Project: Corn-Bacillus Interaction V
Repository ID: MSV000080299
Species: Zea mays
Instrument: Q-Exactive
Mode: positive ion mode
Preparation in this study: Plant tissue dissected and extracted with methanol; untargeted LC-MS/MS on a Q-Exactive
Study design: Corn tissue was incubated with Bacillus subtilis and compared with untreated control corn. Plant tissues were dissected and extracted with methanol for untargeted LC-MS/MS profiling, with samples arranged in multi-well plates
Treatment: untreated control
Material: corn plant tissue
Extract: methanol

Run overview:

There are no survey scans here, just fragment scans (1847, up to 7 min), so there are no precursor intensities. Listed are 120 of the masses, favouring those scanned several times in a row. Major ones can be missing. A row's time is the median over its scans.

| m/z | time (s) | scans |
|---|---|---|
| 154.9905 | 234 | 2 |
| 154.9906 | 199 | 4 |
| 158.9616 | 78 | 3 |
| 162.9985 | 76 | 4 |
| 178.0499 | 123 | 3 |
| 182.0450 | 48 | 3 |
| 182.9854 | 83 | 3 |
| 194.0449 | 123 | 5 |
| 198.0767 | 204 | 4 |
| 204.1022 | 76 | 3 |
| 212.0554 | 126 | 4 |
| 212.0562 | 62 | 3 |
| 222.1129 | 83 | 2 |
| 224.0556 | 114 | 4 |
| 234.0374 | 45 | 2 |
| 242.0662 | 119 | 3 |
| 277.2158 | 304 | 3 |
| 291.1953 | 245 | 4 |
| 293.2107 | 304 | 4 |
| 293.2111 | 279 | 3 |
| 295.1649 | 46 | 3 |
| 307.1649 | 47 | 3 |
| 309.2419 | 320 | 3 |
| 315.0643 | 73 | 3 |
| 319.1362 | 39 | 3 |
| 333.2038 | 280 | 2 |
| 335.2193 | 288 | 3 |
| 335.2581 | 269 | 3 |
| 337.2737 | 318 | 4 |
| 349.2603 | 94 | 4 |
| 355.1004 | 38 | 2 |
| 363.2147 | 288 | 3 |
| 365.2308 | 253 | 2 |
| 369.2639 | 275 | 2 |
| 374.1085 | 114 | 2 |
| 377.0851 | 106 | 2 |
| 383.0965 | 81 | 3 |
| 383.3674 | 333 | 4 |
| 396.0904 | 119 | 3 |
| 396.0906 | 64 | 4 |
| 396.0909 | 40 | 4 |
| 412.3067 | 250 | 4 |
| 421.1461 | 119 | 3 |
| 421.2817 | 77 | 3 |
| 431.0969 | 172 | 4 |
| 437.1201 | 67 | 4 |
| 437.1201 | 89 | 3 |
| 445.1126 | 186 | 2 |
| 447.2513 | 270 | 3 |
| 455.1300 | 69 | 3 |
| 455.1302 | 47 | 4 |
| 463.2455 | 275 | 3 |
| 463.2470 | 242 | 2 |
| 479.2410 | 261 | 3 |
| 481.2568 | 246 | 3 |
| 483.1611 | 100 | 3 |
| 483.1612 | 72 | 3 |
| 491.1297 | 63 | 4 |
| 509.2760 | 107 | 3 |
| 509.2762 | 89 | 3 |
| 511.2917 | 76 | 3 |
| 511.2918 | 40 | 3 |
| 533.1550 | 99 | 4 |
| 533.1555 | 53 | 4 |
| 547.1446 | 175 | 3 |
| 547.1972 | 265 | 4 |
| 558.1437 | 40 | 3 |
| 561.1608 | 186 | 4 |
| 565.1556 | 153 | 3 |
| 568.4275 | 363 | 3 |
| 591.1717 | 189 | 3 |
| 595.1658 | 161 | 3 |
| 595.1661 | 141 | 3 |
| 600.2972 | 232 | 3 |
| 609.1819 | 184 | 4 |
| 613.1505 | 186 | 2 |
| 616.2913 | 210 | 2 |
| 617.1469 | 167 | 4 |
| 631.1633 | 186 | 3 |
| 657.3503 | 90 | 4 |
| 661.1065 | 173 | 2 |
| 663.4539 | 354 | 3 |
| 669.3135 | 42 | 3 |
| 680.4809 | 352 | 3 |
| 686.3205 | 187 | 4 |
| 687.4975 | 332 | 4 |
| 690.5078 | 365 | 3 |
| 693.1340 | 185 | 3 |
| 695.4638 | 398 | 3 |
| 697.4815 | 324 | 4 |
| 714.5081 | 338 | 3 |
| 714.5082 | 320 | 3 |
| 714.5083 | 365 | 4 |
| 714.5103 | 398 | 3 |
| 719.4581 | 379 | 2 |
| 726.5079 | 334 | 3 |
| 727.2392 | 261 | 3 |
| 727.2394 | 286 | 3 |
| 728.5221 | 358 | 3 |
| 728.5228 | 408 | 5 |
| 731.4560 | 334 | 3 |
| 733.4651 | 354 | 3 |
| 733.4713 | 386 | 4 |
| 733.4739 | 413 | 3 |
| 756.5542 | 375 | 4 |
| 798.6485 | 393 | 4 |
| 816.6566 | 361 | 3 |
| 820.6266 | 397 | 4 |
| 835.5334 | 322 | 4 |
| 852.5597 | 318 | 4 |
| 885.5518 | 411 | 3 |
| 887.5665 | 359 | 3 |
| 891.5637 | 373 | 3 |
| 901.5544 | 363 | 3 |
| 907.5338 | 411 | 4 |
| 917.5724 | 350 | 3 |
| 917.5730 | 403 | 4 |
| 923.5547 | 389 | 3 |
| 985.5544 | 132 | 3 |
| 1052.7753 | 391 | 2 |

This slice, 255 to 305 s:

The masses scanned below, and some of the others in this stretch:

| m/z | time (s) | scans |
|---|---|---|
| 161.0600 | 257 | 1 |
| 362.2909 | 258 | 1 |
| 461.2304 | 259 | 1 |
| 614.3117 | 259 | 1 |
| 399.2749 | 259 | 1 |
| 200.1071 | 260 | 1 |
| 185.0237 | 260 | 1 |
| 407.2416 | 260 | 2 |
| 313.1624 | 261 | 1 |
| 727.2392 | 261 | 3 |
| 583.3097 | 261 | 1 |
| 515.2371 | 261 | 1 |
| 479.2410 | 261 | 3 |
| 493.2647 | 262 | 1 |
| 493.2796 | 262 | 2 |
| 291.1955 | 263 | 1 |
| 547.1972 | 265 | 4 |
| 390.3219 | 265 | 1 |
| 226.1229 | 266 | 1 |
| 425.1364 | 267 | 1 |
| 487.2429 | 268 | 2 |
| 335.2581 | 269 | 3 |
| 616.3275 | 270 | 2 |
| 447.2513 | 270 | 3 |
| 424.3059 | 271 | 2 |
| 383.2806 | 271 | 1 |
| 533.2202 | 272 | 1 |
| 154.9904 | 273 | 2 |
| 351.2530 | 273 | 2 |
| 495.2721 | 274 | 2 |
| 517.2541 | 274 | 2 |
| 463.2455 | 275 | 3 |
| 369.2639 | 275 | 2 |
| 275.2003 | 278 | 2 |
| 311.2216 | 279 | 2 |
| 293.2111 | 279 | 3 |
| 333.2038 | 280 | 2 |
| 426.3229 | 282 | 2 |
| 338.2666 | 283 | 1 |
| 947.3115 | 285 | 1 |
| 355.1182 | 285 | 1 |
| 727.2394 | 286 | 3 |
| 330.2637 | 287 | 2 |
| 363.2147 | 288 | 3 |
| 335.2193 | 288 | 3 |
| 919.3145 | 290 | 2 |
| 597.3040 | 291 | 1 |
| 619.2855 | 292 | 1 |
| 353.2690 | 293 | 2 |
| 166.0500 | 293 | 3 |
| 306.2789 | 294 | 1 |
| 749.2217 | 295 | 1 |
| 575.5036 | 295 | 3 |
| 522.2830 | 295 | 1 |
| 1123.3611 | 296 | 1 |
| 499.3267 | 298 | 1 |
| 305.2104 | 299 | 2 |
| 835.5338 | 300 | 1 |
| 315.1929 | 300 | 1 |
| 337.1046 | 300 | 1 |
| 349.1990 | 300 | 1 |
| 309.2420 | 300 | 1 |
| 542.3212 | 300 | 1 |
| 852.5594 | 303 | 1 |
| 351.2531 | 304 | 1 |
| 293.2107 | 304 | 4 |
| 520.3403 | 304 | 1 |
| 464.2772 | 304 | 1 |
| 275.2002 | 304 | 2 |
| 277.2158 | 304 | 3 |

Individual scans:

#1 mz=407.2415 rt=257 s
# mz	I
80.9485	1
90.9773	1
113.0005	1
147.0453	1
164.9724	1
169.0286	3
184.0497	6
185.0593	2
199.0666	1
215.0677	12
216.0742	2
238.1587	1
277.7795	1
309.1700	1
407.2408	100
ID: Tentative composition C21H36NaO6+. This scan alone may not settle the call. (p = 0.75).
Peak formulas, by exact mass:
- m/z 185.0593 C12H9O2+
- m/z 309.1700 C17H25O5+
- m/z 407.2408 C21H36NaO6+ (precursor)

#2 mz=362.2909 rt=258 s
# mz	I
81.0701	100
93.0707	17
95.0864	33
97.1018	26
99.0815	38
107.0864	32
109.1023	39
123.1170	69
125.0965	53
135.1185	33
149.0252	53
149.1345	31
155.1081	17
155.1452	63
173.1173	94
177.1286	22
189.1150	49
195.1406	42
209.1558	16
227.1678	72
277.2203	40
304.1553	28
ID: The ion is C19H40NO5+. This scan alone may not settle the call.

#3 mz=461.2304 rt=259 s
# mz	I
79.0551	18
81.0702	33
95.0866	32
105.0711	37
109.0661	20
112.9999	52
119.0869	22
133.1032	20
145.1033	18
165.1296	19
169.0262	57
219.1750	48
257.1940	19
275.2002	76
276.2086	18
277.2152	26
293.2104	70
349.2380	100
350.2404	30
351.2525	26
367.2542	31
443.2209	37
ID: Mass differences fit H2O to 443.2209. Fragments with one fitting formula: 81.0702 C6H9+. Formula: undetermined. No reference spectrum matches.

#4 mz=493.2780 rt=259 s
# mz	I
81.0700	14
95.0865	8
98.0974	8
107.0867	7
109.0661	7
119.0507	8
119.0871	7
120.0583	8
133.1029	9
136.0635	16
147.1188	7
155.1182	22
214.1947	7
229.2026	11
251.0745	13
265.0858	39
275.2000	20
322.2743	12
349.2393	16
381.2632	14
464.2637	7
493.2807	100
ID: Fragments with one fitting formula: 155.1182 C8H15N2O+, 81.0700 C6H9+. Formula: undetermined. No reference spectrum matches.

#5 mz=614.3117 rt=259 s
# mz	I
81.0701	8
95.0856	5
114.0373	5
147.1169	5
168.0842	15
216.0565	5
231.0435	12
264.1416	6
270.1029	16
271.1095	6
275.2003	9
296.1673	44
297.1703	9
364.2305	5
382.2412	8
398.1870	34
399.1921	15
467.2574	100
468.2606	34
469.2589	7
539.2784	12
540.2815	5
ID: Likely formula C29H47N3O9S ([M+H]+, ion C29H48N3O9S+). (p = 0.72). Likely class: Carboxylic acids and derivatives. Another ion of the same compound would help confirm this.
Peak formulas, by exact mass:
- m/z 81.0701 C6H9+
- m/z 95.0856 C7H11+
- m/z 114.0373 C5H8NS+
- m/z 147.1169 C11H15+
- m/z 168.0842 C9H14NS+
- m/z 264.1416 C15H22NOS+
- m/z 270.1029 C18H12N3+
- m/z 275.2003 C18H27O2+
- m/z 296.1673 C16H26NO2S+
- m/z 364.2305 C21H34NO2S+
- m/z 382.2412 C21H36NO3S+
- m/z 398.1870 C19H30N2O5S+•
- m/z 467.2574 C24H39N2O5S+ loss of C5H9NO4
- m/z 539.2784 C27H43N2O7S+ loss of C2H5NO2

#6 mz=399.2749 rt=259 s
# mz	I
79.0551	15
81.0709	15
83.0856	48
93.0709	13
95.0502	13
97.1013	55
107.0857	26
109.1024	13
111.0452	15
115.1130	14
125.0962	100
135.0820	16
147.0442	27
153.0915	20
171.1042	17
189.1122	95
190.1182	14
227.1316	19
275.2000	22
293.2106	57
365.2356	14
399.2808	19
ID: Tentative composition C22H39O6+. Another ion of the same compound would help confirm this. (p = 0.67).
Peak formulas, by exact mass:
- m/z 79.0551 C6H7+
- m/z 81.0709 C6H9+
- m/z 83.0856 C6H11+
- m/z 93.0709 C7H9+
- m/z 97.1013 C7H13+
- m/z 107.0857 C8H11+
- m/z 125.0962 C8H13O+
- m/z 147.0442 C9H7O2+
- m/z 153.0915 C9H13O2+
- m/z 189.1122 C9H17O4+
- m/z 293.2106 C18H29O3+ loss of C4H10O3

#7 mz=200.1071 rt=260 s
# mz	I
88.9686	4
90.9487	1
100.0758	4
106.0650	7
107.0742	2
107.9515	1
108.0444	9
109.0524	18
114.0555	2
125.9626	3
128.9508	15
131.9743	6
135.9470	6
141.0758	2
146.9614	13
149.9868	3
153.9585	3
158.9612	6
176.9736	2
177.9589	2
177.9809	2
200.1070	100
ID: The ion is C13H14NO+. This scan alone may not settle the call.

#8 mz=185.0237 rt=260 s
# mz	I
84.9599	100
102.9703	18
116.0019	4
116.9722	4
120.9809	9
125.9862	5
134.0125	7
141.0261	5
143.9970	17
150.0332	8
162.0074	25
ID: Probably not a sample metabolite as such: calcium adduct ion, CaC5H9N2O3+. (p = 0.93)

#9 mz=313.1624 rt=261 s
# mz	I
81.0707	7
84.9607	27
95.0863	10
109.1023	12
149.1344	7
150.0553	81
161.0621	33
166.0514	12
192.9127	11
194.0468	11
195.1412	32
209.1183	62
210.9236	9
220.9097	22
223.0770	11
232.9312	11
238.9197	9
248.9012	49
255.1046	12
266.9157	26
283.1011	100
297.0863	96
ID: Tentative composition C14H26NaO6+. Another ion of the same compound would help confirm this. Some main peaks are unassigned, so the spectrum may be mixed.

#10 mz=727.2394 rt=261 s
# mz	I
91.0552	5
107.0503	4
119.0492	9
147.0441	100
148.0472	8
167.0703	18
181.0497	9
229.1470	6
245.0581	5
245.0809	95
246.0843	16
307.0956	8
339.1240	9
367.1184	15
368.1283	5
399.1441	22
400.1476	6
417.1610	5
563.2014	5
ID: Likely formula C40H38O13 ([M+H]+, ion C40H39O13+). (p = 0.74).
Peak formulas, by exact mass:
- m/z 91.0552 C7H7+
- m/z 119.0492 C8H7O+
- m/z 147.0441 C9H7O2+
- m/z 167.0703 C9H11O3+
- m/z 181.0497 C9H9O4+
- m/z 245.0809 C14H13O4+
- m/z 307.0956 C19H15O4+
- m/z 339.1240 C20H19O5+
- m/z 367.1184 C21H19O6+
- m/z 399.1441 C22H23O7+
Chance of each structure for C40H38O13 [M+H]+:
- COc1cc(C2OC(c3cc(OC)c(O)c(OC)c3)C(COC(=O)C=Cc3ccc(O)cc3)C2COC(=O)C=Cc2ccc(O)cc2)cc(C=O)c1O, p=0.10
- none of these, p=0.90

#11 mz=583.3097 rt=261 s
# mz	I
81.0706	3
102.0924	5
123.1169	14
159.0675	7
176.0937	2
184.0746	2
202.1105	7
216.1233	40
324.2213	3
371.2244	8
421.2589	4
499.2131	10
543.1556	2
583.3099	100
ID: Tentative composition C28H48NaO11+. Another ion of the same compound would help confirm this.

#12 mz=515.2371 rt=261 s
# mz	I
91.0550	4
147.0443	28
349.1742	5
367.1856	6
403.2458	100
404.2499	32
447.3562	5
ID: Tentative composition C23H41NaO9P+. Another ion of the same compound would help confirm this.

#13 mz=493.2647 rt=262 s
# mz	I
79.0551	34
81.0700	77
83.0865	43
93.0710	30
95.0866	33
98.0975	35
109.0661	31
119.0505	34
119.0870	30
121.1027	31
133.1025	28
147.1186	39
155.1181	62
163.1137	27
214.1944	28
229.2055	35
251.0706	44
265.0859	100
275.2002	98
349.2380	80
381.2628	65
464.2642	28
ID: Fragments with one fitting formula: 155.1181 C8H15N2O+, 81.0700 C6H9+. Formula: undetermined. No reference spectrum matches.

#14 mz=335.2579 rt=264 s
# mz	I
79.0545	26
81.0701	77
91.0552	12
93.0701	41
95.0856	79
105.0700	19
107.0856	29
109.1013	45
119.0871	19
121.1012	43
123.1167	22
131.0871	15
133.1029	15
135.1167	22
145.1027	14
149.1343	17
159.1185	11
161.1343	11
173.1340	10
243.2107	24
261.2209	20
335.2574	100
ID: A weak lead: MG 18:3, C21H36O4, [M+H-H2O]+. (p = 0.69).
Peak formulas, by exact mass:
- m/z 79.0545 C6H7+
- m/z 81.0701 C6H9+
- m/z 91.0552 C7H7+
- m/z 93.0701 C7H9+
- m/z 95.0856 C7H11+
- m/z 105.0700 C8H9+
- m/z 107.0856 C8H11+
- m/z 109.1013 C8H13+
- m/z 121.1012 C9H13+
- m/z 123.1167 C9H15+
- m/z 135.1167 C10H15+
- m/z 243.2107 C18H27+ loss of C3H8O3
- m/z 261.2209 C18H29O+ loss of C3H6O2
- m/z 335.2574 C21H35O3+ (precursor)

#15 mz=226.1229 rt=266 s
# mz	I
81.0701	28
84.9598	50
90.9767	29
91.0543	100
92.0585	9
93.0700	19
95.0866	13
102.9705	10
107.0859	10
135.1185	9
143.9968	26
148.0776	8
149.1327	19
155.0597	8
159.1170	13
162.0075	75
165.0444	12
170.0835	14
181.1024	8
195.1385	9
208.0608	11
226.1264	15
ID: Tentative composition C15H16NO+. Some main peaks are unassigned, so the spectrum may be mixed.

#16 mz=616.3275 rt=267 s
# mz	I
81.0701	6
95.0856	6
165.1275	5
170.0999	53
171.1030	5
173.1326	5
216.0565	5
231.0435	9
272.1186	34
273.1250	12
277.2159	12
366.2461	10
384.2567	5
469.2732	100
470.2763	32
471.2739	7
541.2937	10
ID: Mass differences fit C2H5NO2 to 541.2937. Fragments with one fitting formula: 95.0856 C7H11+, 81.0701 C6H9+. Formula: undetermined. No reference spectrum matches.

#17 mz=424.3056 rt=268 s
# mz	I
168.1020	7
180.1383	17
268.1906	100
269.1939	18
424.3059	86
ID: The ion is C24H42NO5+. Another ion of the same compound would help confirm this. (p = 0.95).
Peak formulas, by exact mass:
- m/z 168.1020 C9H14NO2+
- m/z 180.1383 C11H18NO+
- m/z 268.1906 C15H26NO3+ loss of C9H16O2
- m/z 424.3059 C24H42NO5+ (precursor)

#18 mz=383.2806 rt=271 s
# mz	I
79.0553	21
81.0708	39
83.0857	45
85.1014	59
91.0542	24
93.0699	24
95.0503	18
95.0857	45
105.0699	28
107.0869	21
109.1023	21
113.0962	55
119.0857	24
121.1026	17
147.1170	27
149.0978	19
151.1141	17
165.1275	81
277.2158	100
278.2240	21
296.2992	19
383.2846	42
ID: The ion is C22H39O5+. (p = 0.99).
Peak formulas, by exact mass:
- m/z 81.0708 C6H9+
- m/z 83.0857 C6H11+
- m/z 85.1014 C6H13+
- m/z 91.0542 C7H7+
- m/z 93.0699 C7H9+
- m/z 95.0857 C7H11+
- m/z 105.0699 C8H9+
- m/z 113.0962 C7H13O+
- m/z 119.0857 C9H11+
- m/z 147.1170 C11H15+
- m/z 165.1275 C11H17O+
- m/z 277.2158 C18H29O2+ loss of C4H10O3
- m/z 278.2240 C18H30O2+•

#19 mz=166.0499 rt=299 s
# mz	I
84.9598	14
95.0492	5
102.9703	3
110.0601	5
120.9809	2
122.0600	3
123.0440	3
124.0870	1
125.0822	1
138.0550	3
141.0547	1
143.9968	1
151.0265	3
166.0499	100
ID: Probably not a sample metabolite as such: calcium adduct ion, CaC2H12N3O3+. (p = 0.59)

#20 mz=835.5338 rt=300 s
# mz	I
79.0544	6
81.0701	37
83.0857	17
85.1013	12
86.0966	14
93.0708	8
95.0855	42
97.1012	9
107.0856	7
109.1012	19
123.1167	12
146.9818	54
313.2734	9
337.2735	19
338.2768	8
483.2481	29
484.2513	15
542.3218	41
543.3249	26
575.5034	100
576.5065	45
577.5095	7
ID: Fragments with one fitting formula: 123.1167 C9H15+, 109.1012 C8H13+, 107.0856 C8H11+, 97.1012 C7H13+, 95.0855 C7H11+, 86.0966 C5H12N+, 85.1013 C6H13+, 83.0857 C6H11+, 81.0701 C6H9+, 79.0544 C6H7+. Formula: undetermined. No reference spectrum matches.

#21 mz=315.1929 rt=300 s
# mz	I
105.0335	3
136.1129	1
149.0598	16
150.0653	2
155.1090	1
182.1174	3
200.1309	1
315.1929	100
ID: [M+Na]+ of C18H28O3; best candidate, uncertain: 2-nonoxyethyl benzoate, CCCCCCCCCOCCOC(=O)c1ccccc1. (p = 0.68).
Peak formulas, by exact mass:
- m/z 105.0335 C7H5O+
- m/z 149.0598 C9H9O2+ loss of C9H19NaO
- m/z 315.1929 C18H28NaO3+ (precursor)
Chance of each structure for C18H28O3 [M+Na]+:
- 2-nonoxyethyl benzoate, CCCCCCCCCOCCOC(=O)c1ccccc1, p=0.68
- none of these, p=0.32

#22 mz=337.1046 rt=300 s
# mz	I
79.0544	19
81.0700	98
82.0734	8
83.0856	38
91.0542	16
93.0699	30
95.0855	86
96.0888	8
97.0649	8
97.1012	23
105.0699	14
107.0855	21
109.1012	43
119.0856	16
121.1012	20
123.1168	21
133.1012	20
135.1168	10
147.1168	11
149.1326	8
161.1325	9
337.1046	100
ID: Likely formula C18H18O5 ([M+Na]+, ion C18H18NaO5+). (p = 0.73).
Peak formulas, by exact mass:
- m/z 79.0544 C6H7+
- m/z 81.0700 C6H9+
- m/z 83.0856 C6H11+
- m/z 91.0542 C7H7+
- m/z 93.0699 C7H9+
- m/z 95.0855 C7H11+
- m/z 97.0649 C6H9O+
- m/z 97.1012 C7H13+
- m/z 105.0699 C8H9+
- m/z 107.0855 C8H11+
- m/z 109.1012 C8H13+
- m/z 119.0856 C9H11+
- m/z 121.1012 C9H13+
- m/z 133.1012 C10H13+
- m/z 135.1168 C10H15+
- m/z 147.1168 C11H15+ loss of C7H3NaO5
- m/z 337.1046 C18H18NaO5+ (precursor)

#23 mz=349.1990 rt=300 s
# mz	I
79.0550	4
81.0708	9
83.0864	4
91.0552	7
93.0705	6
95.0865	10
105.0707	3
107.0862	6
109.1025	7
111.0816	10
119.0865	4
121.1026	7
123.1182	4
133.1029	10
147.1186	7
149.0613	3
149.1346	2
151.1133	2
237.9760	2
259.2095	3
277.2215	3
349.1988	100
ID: Tentative composition C18H30NaO5+. Another ion of the same compound would help confirm this.

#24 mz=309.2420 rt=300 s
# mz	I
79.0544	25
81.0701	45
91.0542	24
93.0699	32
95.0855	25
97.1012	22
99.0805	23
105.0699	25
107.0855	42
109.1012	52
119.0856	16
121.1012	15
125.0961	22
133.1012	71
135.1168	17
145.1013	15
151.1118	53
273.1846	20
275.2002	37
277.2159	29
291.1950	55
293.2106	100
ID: Likely formula C19H32O3 ([M+H]+, ion C19H33O3+). (p = 0.84).
Peak formulas, by exact mass:
- m/z 79.0544 C6H7+
- m/z 81.0701 C6H9+
- m/z 91.0542 C7H7+
- m/z 93.0699 C7H9+
- m/z 95.0855 C7H11+
- m/z 97.1012 C7H13+
- m/z 99.0805 C6H11O+
- m/z 105.0699 C8H9+
- m/z 107.0855 C8H11+
- m/z 109.1012 C8H13+
- m/z 119.0856 C9H11+ loss of C10H22O3
- m/z 121.1012 C9H13+ loss of C10H20O3
- m/z 125.0961 C8H13O+ loss of C11H20O2
- m/z 133.1012 C10H13+ loss of C9H20O3
- m/z 135.1168 C10H15+ loss of C9H18O3
- m/z 145.1013 C11H13+
- m/z 151.1118 C10H15O+ loss of C9H18O2
- m/z 275.2002 C18H27O2+
- m/z 277.2159 C18H29O2+ loss of CH4O
- m/z 293.2106 C18H29O3+ loss of CH4

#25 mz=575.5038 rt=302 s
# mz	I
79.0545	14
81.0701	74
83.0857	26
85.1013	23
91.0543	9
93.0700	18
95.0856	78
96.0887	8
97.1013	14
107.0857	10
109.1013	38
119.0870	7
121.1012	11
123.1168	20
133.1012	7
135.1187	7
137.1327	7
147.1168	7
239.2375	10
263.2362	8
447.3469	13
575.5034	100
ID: Tentative composition C37H67O4+. This scan alone may not settle the call. (p = 0.78).
Peak formulas, by exact mass:
- m/z 79.0545 C6H7+
- m/z 81.0701 C6H9+
- m/z 83.0857 C6H11+
- m/z 85.1013 C6H13+
- m/z 91.0543 C7H7+
- m/z 93.0700 C7H9+
- m/z 95.0856 C7H11+
- m/z 97.1013 C7H13+
- m/z 107.0857 C8H11+
- m/z 109.1013 C8H13+
- m/z 121.1012 C9H13+
- m/z 123.1168 C9H15+
- m/z 133.1012 C10H13+
- m/z 137.1327 C10H17+
- m/z 147.1168 C11H15+
- m/z 239.2375 C16H31O+
- m/z 263.2362 C18H31O+
- m/z 447.3469 C28H47O4+ loss of C9H20
- m/z 575.5034 C37H67O4+ (precursor)

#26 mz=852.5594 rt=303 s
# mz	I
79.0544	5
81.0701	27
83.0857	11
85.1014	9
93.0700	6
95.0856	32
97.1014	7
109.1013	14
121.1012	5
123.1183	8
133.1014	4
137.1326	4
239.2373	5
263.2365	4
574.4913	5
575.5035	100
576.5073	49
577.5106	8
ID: Fragments are those of a phosphatidylinositol. Mass fits PI 34:2, C43H79O13P, as [M+NH4]+. Sum composition; the individual chains are not resolved.
Peak formulas, by exact mass:
- m/z 79.0544 C6H7+
- m/z 81.0701 C6H9+
- m/z 83.0857 C6H11+
- m/z 85.1014 C6H13+
- m/z 93.0700 C7H9+
- m/z 95.0856 C7H11+
- m/z 97.1014 C7H13+
- m/z 109.1013 C8H13+
- m/z 121.1012 C9H13+
- m/z 133.1014 C10H13+
- m/z 137.1326 C10H17+
- m/z 239.2373 C16H31O+
- m/z 263.2365 C18H31O+
- m/z 575.5035 C37H67O4+

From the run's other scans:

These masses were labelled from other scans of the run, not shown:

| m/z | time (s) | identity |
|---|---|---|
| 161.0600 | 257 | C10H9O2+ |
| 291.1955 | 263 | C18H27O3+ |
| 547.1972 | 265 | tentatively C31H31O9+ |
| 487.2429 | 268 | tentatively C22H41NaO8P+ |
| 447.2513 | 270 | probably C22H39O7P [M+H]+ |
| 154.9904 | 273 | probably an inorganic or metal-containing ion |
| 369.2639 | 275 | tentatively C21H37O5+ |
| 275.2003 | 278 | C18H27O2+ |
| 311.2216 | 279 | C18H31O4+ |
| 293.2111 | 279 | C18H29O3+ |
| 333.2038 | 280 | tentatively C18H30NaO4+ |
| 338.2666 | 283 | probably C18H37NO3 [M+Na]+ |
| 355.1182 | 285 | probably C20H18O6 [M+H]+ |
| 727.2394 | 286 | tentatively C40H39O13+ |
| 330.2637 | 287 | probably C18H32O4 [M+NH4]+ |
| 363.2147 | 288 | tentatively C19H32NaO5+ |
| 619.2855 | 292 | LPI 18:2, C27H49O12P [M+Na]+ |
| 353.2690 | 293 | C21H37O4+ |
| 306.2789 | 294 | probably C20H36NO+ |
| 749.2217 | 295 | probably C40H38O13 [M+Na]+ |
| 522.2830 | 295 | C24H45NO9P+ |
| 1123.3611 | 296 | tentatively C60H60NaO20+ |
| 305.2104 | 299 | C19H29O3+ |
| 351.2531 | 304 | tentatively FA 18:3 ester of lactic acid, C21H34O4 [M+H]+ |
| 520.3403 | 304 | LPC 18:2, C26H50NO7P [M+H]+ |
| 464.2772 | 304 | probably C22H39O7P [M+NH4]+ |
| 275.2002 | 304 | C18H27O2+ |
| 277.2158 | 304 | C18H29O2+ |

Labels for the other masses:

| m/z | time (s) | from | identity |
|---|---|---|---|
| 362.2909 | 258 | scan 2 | probably C19H40NO5+ |
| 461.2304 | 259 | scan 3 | unassigned |
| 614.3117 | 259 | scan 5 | probably C29H47N3O9S [M+H]+ |
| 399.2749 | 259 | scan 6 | tentatively C22H39O6+ |
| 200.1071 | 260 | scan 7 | probably C13H14NO+ |
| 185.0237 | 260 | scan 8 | probably a calcium adduct ion |
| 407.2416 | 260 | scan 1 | tentatively C21H36NaO6+ |
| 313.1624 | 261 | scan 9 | tentatively C14H26NaO6+ (the spectrum may be mixed) |
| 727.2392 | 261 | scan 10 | probably C40H38O13 [M+H]+ |
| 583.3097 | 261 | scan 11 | tentatively C28H48NaO11+ |
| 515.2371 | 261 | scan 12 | tentatively C23H41NaO9P+ |
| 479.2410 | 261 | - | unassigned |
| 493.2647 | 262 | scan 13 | unassigned |
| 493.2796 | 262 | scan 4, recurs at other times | unassigned (perhaps background, or a peak's tail) |
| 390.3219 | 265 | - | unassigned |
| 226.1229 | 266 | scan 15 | tentatively C15H16NO+ (the spectrum may be mixed) |
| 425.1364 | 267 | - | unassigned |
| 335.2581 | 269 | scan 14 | tentatively MG 18:3, C21H36O4 [M+H-H2O]+ |
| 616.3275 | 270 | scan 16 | unassigned |
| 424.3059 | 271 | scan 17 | probably C24H42NO5+ |
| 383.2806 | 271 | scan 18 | C22H39O5+ |
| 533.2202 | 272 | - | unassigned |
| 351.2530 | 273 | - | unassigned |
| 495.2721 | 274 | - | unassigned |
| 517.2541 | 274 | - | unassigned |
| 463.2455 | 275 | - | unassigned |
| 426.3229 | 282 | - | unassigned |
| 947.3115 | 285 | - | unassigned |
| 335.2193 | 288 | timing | probably [M+Na]+ of the molecule that gives 330.2637 (C18H32O4) |
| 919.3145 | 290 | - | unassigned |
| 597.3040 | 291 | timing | probably [M+H]+ of the molecule that gives 619.2855 (LPI 18:2) |
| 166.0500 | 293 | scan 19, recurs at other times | probably a calcium adduct ion (perhaps background, or a peak's tail) |
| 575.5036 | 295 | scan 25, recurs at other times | tentatively C37H67O4+ (perhaps background, or a peak's tail) |
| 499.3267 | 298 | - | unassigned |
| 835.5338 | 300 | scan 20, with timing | probably [M+H]+ of the molecule that gives 852.5594 (PI 34:2) |
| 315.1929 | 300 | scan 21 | tentatively 2-nonoxyethyl benzoate, C18H28O3 [M+Na]+, usually a lab contaminant |
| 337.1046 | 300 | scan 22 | probably C18H18O5 [M+Na]+ |
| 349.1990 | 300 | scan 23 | tentatively C18H30NaO5+ |
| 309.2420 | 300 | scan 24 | probably C19H32O3 [M+H]+ |
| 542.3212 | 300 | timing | probably [M+Na]+ of the molecule that gives 520.3403 (LPC 18:2) |
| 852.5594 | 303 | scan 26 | PI 34:2, C43H79O13P [M+NH4]+ |
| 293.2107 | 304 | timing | probably [M+H]+ of the molecule that gives 315.1929 (tentatively 2-nonoxyethyl benzoate), usually a lab contaminant |

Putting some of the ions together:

- At 287 s, 2 masses probably come from one molecule, C18H32O4: 330.2637 [M+NH4]+ and 335.2193 [M+Na]+.
- At 292 s, 2 masses probably come from one molecule, LPI 18:2 (C27H49O12P): 619.2855 [M+Na]+ and 597.3040 [M+H]+.
- At 300 s, 2 masses probably come from one molecule, tentatively 2-nonoxyethyl benzoate (C18H28O3), usually a lab contaminant: 315.1929 [M+Na]+ and 293.2107 [M+H]+.
- At 303 s, 2 masses probably come from one molecule, PI 34:2 (C43H79O13P): 852.5594 [M+NH4]+ and 835.5338 [M+H]+.
- At 304 s, 2 masses probably come from one molecule, LPC 18:2 (C26H50NO7P): 520.3403 [M+H]+ and 542.3212 [M+Na]+.